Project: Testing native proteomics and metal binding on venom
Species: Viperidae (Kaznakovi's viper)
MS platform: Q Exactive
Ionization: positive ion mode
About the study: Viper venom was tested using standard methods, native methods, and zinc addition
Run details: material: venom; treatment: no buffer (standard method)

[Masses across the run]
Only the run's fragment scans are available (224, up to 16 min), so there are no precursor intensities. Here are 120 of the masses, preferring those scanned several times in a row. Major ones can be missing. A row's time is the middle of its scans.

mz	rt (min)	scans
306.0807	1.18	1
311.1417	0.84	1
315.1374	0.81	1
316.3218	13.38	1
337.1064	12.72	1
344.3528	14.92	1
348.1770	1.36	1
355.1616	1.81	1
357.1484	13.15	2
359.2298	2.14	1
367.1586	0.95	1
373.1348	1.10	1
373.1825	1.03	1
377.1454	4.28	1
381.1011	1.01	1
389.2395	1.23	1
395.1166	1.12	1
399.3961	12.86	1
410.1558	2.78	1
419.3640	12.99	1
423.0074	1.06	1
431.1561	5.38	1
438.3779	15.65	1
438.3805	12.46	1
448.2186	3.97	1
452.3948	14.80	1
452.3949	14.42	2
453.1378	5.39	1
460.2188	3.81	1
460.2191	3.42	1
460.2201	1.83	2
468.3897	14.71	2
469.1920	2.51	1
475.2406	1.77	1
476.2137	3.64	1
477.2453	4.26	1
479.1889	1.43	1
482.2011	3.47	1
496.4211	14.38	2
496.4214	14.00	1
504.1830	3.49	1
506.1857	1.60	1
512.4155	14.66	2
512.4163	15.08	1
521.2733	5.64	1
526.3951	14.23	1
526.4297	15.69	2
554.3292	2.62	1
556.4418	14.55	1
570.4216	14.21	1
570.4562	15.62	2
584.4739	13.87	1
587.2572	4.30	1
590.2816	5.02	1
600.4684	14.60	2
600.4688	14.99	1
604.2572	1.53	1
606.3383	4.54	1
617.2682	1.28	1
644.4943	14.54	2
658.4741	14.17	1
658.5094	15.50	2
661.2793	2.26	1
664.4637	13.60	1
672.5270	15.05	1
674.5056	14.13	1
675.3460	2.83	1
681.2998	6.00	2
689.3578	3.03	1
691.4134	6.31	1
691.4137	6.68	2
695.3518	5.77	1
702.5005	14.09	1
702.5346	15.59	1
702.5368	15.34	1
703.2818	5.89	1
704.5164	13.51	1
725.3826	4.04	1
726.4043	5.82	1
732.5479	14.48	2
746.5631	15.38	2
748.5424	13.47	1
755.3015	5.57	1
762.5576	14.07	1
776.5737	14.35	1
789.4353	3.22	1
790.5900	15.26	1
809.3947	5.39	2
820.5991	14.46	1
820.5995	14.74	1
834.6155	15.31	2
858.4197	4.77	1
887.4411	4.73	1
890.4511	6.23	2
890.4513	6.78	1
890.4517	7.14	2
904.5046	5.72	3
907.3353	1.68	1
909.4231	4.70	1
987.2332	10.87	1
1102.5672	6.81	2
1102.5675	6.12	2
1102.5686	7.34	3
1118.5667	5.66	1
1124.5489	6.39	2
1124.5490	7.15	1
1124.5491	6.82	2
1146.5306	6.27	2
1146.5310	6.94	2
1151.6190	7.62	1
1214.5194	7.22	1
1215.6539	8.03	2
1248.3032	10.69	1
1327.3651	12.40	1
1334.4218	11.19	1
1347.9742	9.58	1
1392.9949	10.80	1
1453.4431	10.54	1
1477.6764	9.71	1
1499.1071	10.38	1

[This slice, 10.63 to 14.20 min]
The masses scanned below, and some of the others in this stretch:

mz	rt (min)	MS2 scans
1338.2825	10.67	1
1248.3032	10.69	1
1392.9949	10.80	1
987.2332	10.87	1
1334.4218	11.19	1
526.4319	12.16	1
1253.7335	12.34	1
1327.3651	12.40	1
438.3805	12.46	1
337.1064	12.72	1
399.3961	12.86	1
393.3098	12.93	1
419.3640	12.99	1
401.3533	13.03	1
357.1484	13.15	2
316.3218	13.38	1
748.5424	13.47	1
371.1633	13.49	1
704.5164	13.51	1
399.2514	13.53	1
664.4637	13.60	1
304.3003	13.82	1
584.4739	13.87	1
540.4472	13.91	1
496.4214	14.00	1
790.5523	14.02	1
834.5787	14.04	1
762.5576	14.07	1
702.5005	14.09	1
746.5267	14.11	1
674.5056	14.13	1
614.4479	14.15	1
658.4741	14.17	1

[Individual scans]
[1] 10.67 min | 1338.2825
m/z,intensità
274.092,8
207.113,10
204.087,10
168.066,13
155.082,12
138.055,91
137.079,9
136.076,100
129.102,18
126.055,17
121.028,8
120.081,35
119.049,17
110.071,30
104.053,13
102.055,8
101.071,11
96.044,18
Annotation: By mass alone: 102.055 C4H8NO2+, 101.071 C4H9N2O+. No confident formula. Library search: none.

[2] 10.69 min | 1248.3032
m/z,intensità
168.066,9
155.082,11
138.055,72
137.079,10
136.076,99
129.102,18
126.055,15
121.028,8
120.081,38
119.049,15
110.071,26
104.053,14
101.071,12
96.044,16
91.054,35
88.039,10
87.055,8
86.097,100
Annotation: By mass alone: 101.071 C4H9N2O+, 88.039 C3H6NO2+, 87.055 C3H7N2O+, 86.097 C5H12N+. No confident formula. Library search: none.

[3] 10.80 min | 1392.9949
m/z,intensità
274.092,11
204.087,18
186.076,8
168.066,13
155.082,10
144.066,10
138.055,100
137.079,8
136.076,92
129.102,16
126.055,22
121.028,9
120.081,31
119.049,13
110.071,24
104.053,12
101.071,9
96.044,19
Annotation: By mass alone: 101.071 C4H9N2O+. No confident formula. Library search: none.

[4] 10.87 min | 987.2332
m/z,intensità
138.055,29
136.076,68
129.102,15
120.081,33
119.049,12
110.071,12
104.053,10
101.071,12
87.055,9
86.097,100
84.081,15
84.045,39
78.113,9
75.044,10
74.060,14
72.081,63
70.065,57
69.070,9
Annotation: By mass alone: 101.071 C4H9N2O+, 87.055 C3H7N2O+, 86.097 C5H12N+, 84.081 C5H10N+, 75.044 C3H7O2+, 74.060 C3H8NO+, 72.081 C4H10N+, 70.065 C4H8N+, 69.070 C5H9+. No confident formula. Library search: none.

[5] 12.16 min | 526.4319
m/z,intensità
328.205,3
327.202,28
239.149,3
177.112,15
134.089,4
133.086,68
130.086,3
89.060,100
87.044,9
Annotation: Ion C27H60NO8+, likely [M+NH4]+ of C27H56O8; structure open. Likely class: Organooxygen compounds.
Peak assignments:
m/z 327.202 C14H31O8+ (loss of C13H29N)
m/z 87.044 C4H7O2+
Chance of each structure for C27H56O8 [M+NH4]+:
CCCCCCCCCCCCCOCCOCCOCCOCCOCCOCCOCCO 19%
CCCCCCCCCCCC(C)OCCOCCOCCOCCOCCOCCOCCO (in silico) 10%
something else 71%

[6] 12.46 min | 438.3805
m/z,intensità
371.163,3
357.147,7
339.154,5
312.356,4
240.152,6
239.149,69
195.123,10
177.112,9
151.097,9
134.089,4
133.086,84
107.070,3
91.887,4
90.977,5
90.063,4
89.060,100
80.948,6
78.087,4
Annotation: Ion C23H52NO6+, likely [M+NH4]+ of C23H48O6; structure open. Likely class: Organooxygen compounds.
Peak assignments:
m/z 239.149 C10H23O6+ (loss of C13H29N)
m/z 195.123 C8H19O5+
m/z 151.097 C6H15O4+
Chance of each structure for C23H48O6 [M+NH4]+:
2-[2-[2-[2-(2-tridecoxyethoxy)ethoxy]ethoxy]ethoxy]ethanol, CCCCCCCCCCCCCOCCOCCOCCOCCOCCO 13%
CCCCCCCCCCCC(C)OCCOCCOCCOCCOCCO (in silico) 8%
CCCCCCCC(CCCCC)OCCOCCOCCOCCOCCO 3%
something else 76%

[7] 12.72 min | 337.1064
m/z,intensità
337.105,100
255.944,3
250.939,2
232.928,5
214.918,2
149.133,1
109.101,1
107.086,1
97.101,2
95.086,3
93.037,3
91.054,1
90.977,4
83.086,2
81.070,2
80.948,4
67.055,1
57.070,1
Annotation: By mass alone: 97.101 C7H13+, 83.086 C6H11+, 57.070 C4H9+. No confident formula. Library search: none.

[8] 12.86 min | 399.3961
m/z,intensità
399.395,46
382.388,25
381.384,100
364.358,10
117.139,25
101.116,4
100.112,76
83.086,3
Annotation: Ion C24H51N2O2+, likely [M+H]+ of C24H50N2O2; structure open. Likely class: Fatty Acyls.
Peak assignments:
m/z 399.395 C24H51N2O2+ precursor
m/z 381.384 C24H49N2O+ (loss of H2O)
m/z 364.358 C24H46NO+ (loss of H2O + NH3)
m/z 117.139 C6H17N2+
m/z 100.112 C6H14N+

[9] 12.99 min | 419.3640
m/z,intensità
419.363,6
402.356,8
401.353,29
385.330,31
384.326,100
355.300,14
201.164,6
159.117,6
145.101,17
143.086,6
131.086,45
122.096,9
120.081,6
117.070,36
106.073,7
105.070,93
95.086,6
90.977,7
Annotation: Ion C26H47N2O2+, likely [M+H]+ of C26H46N2O2; structure open.
Peak assignments:
m/z 419.363 C26H47N2O2+ precursor
m/z 401.353 C26H45N2O+ (loss of H2O)
m/z 384.326 C26H42NO+ (loss of H2O + NH3)
m/z 355.300 C25H39O+
m/z 201.164 C15H21+
m/z 159.117 C12H15+
m/z 145.101 C11H13+
m/z 143.086 C11H11+
m/z 131.086 C10H11+
m/z 122.096 C8H12N+
m/z 120.081 C8H10N+
m/z 117.070 C9H9+
m/z 105.070 C8H9+
m/z 95.086 C7H11+

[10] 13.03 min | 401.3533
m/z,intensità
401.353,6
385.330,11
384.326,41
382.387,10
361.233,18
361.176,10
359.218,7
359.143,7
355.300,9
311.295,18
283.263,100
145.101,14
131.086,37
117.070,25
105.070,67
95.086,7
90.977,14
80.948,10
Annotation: Elutes with scan 9, and the two masses fit one molecule, C26H46N2O2, as [M+H]+ there and [M+H-H2O]+ here. The ion is then C26H45N2O+.
Peak assignments:
m/z 401.353 C26H45N2O+ precursor
m/z 384.326 C26H42NO+ (loss of NH3)
m/z 355.300 C25H39O+ (loss of CH6N2)
m/z 145.101 C11H13+
m/z 131.086 C10H11+
m/z 117.070 C9H9+
m/z 105.070 C8H9+
m/z 95.086 C7H11+

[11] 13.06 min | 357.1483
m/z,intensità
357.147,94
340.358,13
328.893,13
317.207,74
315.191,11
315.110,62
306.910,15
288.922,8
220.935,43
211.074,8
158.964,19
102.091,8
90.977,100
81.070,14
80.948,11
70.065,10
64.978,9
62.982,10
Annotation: By mass alone: 70.065 C4H8N+. No confident formula. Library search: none.

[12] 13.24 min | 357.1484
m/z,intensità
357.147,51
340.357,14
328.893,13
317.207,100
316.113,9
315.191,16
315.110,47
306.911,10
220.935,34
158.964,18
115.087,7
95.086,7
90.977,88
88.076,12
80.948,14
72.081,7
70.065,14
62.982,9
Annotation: By mass alone: 115.087 C5H11N2O+, 88.076 C4H10NO+, 72.081 C4H10N+, 70.065 C4H8N+. No confident formula. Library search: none.

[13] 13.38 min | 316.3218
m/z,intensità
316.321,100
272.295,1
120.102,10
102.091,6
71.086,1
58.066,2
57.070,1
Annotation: Ion C19H42NO2+, likely [M]+ of C19H42NO2; structure open. Likely class: Organonitrogen compounds.
Peak assignments:
m/z 316.321 C19H42NO2+ precursor
m/z 272.295 C17H38NO+ (loss of C2H4O)
m/z 120.102 C5H14NO2+ (loss of C14H28)
m/z 102.091 C5H12NO+
m/z 71.086 C5H11+
m/z 58.066 C3H8N+
m/z 57.070 C4H9+
Chance of each structure for C19H42NO2 [M]+:
bis(2-hydroxyethyl)-methyl-tetradecylazanium, CCCCCCCCCCCCCC[N+](C)(CCO)CCO 45%
something else 55%

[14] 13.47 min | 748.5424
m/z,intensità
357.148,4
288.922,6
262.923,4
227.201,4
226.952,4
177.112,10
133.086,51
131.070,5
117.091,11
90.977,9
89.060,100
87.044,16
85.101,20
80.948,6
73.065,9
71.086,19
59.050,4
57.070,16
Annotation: [M+NH4]+ of C36H74O14; a weak lead is CCCCCCCCCCOCCOCCOCCOCCOCCOCCOCCOCCOCCOCCOCCOCCOCCO or something close to it. Likely class: Organooxygen compounds.
Peak assignments:
m/z 177.112 C8H17O4+
m/z 133.086 C6H13O3+
m/z 131.070 C6H11O3+
m/z 117.091 C6H13O2+
m/z 89.060 C4H9O2+
m/z 87.044 C4H7O2+
m/z 85.101 C6H13+
m/z 73.065 C4H9O+
m/z 71.086 C5H11+
m/z 59.050 C3H7O+
m/z 57.070 C4H9+

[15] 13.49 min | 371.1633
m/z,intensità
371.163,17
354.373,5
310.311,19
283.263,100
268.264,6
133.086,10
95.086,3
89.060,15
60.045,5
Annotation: By mass alone: 89.060 C4H9O2+, 60.045 C2H6NO+. No confident formula. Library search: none.

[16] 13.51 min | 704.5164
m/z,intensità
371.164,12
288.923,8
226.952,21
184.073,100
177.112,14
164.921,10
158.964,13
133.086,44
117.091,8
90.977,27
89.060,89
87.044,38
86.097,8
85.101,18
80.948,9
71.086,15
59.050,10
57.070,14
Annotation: By mass alone: 89.060 C4H9O2+, 87.044 C4H7O2+, 86.097 C5H12N+, 85.101 C6H13+, 71.086 C5H11+, 59.050 C3H7O+, 57.070 C4H9+. No confident formula. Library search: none.

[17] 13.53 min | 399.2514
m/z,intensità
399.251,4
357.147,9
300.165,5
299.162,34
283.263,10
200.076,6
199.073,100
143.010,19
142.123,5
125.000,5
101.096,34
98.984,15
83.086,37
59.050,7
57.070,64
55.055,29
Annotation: C18H39O7P, seen as [M+H]+; assigned to Tri(butoxyethyl)phosphate, CCCCOCCOP(=O)(OCCOCCCC)OCCOCCCC. Likely class: Organic phosphoric acids and derivatives.
Peak assignments:
m/z 399.251 C18H40O7P+ precursor
m/z 299.162 C12H28O6P+ (loss of C6H12O)
m/z 199.073 C6H16O5P+
m/z 143.010 C2H8O5P+
m/z 125.000 C2H6O4P+
m/z 101.096 C6H13O+
m/z 98.984 H4O4P+
m/z 83.086 C6H11+
m/z 59.050 C3H7O+
m/z 57.070 C4H9+
m/z 55.055 C4H7+
Chance of each structure for C18H39O7P [M+H]+:
Tri(butoxyethyl)phosphate, CCCCOCCOP(=O)(OCCOCCCC)OCCOCCCC 96%
something else 4%

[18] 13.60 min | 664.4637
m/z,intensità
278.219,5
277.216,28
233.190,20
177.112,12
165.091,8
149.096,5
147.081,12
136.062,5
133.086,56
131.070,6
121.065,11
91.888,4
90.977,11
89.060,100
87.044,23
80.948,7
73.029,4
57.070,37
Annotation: Ion C34H66NO11+, likely [M+NH4]+ of C34H62O11; structure open.
Peak assignments:
m/z 277.216 C18H29O2+
m/z 233.190 C16H25O+
m/z 177.112 C8H17O4+
m/z 165.091 C10H13O2+
m/z 149.096 C10H13O+
m/z 147.081 C10H11O+
m/z 133.086 C6H13O3+
m/z 131.070 C6H11O3+
m/z 121.065 C8H9O+
m/z 89.060 C4H9O2+
m/z 87.044 C4H7O2+
m/z 73.029 C3H5O2+
m/z 57.070 C4H9+
Chance of each structure for C34H62O11 [M+NH4]+:
Oxtoxynol-10, CC(C)(C)CC(C)(C)c1ccc(OCCOCCOCCOCCOCCOCCOCCOCCOCCOCCO)cc1 48%
CCCCCCCCc1ccc(OCCOCCOCCOCCOCCOCCOCCOCCOCCOCCO)cc1 10%
something else 42%

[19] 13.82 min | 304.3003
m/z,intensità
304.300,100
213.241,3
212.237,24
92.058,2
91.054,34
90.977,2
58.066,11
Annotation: [M]+ of C21H38N: Benzododecinium, CCCCCCCCCCCC[N+](C)(C)Cc1ccccc1, or an isomer much like it. Likely class: Benzene and substituted derivatives.
Peak assignments:
m/z 304.300 C21H38N+ precursor
m/z 212.237 C14H30N+ (loss of C7H8)
m/z 91.054 C7H7+
m/z 58.066 C3H8N+

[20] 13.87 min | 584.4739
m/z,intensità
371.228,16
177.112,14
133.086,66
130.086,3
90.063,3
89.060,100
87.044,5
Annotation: [M+NH4]+ of C30H62O9; a weak lead is CCCCCCCCCCCCCCOCCOCCOCCOCCOCCOCCOCCOCCO or something close to it. Likely class: Organooxygen compounds.
Peak assignments:
m/z 371.228 C16H35O9+
m/z 177.112 C8H17O4+
m/z 133.086 C6H13O3+
m/z 89.060 C4H9O2+
m/z 87.044 C4H7O2+

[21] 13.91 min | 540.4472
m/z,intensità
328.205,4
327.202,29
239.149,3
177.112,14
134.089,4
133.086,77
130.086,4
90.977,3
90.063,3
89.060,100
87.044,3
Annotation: [M+NH4]+ of C28H58O8; a weak lead is CCCCCCCCCCCCCCOCCOCCOCCOCCOCCOCCOCCO or something close to it. Likely class: Organooxygen compounds.
Peak assignments:
m/z 327.202 C14H31O8+

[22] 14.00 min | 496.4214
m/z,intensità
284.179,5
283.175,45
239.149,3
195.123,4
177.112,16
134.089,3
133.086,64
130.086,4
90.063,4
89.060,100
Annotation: Ion C26H58NO7+, likely [M+NH4]+ of C26H54O7; structure open. Likely class: Organooxygen compounds.
Peak assignments:
m/z 283.175 C12H27O7+

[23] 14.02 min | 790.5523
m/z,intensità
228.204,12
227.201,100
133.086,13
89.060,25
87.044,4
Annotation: [M+NH4]+ of C38H76O15; probably CCCCCCCCCCCC(=O)OCCOCCOCCOCCOCCOCCOCCOCCOCCOCCOCCOCCOCCO or a near isomer. Likely class: Fatty Acyls.
Peak assignments:
m/z 227.201 C14H27O2+
m/z 133.086 C6H13O3+
m/z 89.060 C4H9O2+

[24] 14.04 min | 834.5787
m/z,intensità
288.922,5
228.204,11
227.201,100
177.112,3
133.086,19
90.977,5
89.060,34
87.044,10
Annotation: [M+NH4]+ of C40H80O16; probably CCCCCCCCCCCC(=O)OCCOCCOCCOCCOCCOCCOCCOCCOCCOCCOCCOCCOCCOCCO or a near isomer. Likely class: Fatty Acyls.
Peak assignments:
m/z 227.201 C14H27O2+
m/z 133.086 C6H13O3+
m/z 89.060 C4H9O2+
m/z 87.044 C4H7O2+

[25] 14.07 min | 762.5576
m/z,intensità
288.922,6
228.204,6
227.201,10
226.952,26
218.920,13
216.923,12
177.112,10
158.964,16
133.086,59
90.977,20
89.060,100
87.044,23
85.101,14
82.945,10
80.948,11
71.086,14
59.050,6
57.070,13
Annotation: By mass alone: 89.060 C4H9O2+, 87.044 C4H7O2+, 85.101 C6H13+, 71.086 C5H11+, 59.050 C3H7O+, 57.070 C4H9+. No confident formula. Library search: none.

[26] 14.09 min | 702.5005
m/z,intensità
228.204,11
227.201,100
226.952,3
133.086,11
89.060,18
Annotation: [M+NH4]+ of C34H68O13; probably CCCCCCCCCCCC(=O)OCCOCCOCCOCCOCCOCCOCCOCCOCCOCCOCCO or a near isomer. Likely class: Fatty Acyls.
Peak assignments:
m/z 227.201 C14H27O2+
m/z 133.086 C6H13O3+
m/z 89.060 C4H9O2+

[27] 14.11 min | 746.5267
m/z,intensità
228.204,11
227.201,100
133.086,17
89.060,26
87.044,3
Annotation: [M+NH4]+ of C36H72O14; probably CCCCCCCCCCCC(=O)OCCOCCOCCOCCOCCOCCOCCOCCOCCOCCOCCOCCO or a near isomer. Likely class: Fatty Acyls.
Peak assignments:
m/z 227.201 C14H27O2+
m/z 133.086 C6H13O3+
m/z 89.060 C4H9O2+

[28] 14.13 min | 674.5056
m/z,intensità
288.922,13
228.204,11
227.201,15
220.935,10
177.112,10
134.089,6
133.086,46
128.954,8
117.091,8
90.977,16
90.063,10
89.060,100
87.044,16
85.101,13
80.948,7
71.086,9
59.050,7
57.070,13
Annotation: [M+NH4]+ of C33H68O12; a weak lead is CCCCCCCCCCCOCCOCCOCCOCCOCCOCCOCCOCCOCCOCCOCCO or something close to it. Likely class: Organooxygen compounds.
Peak assignments:
m/z 227.201 C14H27O2+
m/z 177.112 C8H17O4+
m/z 133.086 C6H13O3+
m/z 117.091 C6H13O2+
m/z 89.060 C4H9O2+
m/z 87.044 C4H7O2+
m/z 85.101 C6H13+
m/z 71.086 C5H11+
m/z 59.050 C3H7O+
m/z 57.070 C4H9+

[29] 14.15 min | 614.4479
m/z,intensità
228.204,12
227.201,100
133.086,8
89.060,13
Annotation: [M+NH4]+ of C30H60O11; probably CCCCCCCCCCCC(=O)OCCOCCOCCOCCOCCOCCOCCOCCOCCO or a near isomer. Likely class: Fatty Acyls.
Peak assignments:
m/z 227.201 C14H27O2+
m/z 133.086 C6H13O3+
m/z 89.060 C4H9O2+

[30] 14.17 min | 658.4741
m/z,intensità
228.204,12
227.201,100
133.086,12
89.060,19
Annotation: [M+NH4]+ of C32H64O12; probably CCCCCCCCCCCC(=O)OCCOCCOCCOCCOCCOCCOCCOCCOCCOCCO or a near isomer. Likely class: Fatty Acyls.
Peak assignments:
m/z 227.201 C14H27O2+
m/z 133.086 C6H13O3+
m/z 89.060 C4H9O2+

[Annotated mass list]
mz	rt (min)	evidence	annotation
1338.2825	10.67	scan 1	not assigned
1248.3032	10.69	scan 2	not assigned
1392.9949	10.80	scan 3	not assigned
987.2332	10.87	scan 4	not assigned
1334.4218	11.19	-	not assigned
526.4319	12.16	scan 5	probably C27H56O8 [M+NH4]+
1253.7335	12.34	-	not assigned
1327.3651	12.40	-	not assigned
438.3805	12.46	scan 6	probably C23H48O6 [M+NH4]+
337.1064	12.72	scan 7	not assigned
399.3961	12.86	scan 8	probably C24H50N2O2 [M+H]+
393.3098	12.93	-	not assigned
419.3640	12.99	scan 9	probably C26H46N2O2 [M+H]+
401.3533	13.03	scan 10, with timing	probably [M+H-H2O]+ of the molecule that gives 419.3640 (C26H46N2O2)
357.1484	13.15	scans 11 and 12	not assigned
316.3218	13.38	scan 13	probably C19H42NO2 [M]+
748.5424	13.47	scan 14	tentatively CCCCCCCCCCOCCOCCOCCOCCOCCOCCOCCOCCOCCOCCOCCOCCOCCO or an isomer, C36H74O14 [M+NH4]+, usually a lab contaminant
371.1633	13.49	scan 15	not assigned
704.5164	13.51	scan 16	not assigned
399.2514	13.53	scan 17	Tri(butoxyethyl)phosphate, C18H39O7P [M+H]+, usually a lab contaminant
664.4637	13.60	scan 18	probably C34H62O11 [M+NH4]+
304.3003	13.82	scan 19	Benzododecinium or an isomer, C21H38N [M]+, usually a lab contaminant
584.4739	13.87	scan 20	tentatively CCCCCCCCCCCCCCOCCOCCOCCOCCOCCOCCOCCOCCO or an isomer, C30H62O9 [M+NH4]+, usually a lab contaminant
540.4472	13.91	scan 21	tentatively CCCCCCCCCCCCCCOCCOCCOCCOCCOCCOCCOCCO or an isomer, C28H58O8 [M+NH4]+, usually a lab contaminant
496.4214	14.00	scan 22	probably C26H54O7 [M+NH4]+
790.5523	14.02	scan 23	likely CCCCCCCCCCCC(=O)OCCOCCOCCOCCOCCOCCOCCOCCOCCOCCOCCOCCOCCO or an isomer, C38H76O15 [M+NH4]+, usually a lab contaminant
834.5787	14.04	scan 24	likely CCCCCCCCCCCC(=O)OCCOCCOCCOCCOCCOCCOCCOCCOCCOCCOCCOCCOCCOCCO or an isomer, C40H80O16 [M+NH4]+, usually a lab contaminant
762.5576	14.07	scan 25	not assigned
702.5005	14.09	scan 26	likely CCCCCCCCCCCC(=O)OCCOCCOCCOCCOCCOCCOCCOCCOCCOCCOCCO or an isomer, C34H68O13 [M+NH4]+, usually a lab contaminant
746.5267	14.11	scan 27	likely CCCCCCCCCCCC(=O)OCCOCCOCCOCCOCCOCCOCCOCCOCCOCCOCCOCCO or an isomer, C36H72O14 [M+NH4]+, usually a lab contaminant
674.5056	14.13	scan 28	tentatively CCCCCCCCCCCOCCOCCOCCOCCOCCOCCOCCOCCOCCOCCOCCO or an isomer, C33H68O12 [M+NH4]+, usually a lab contaminant
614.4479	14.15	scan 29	likely CCCCCCCCCCCC(=O)OCCOCCOCCOCCOCCOCCOCCOCCOCCO or an isomer, C30H60O11 [M+NH4]+, usually a lab contaminant
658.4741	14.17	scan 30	likely CCCCCCCCCCCC(=O)OCCOCCOCCOCCOCCOCCOCCOCCOCCOCCO or an isomer, C32H64O12 [M+NH4]+, usually a lab contaminant

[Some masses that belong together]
- At 12.99 min, 2 masses probably come from one molecule, C26H46N2O2: 419.3640 [M+H]+ and 401.3533 [M+H-H2O]+.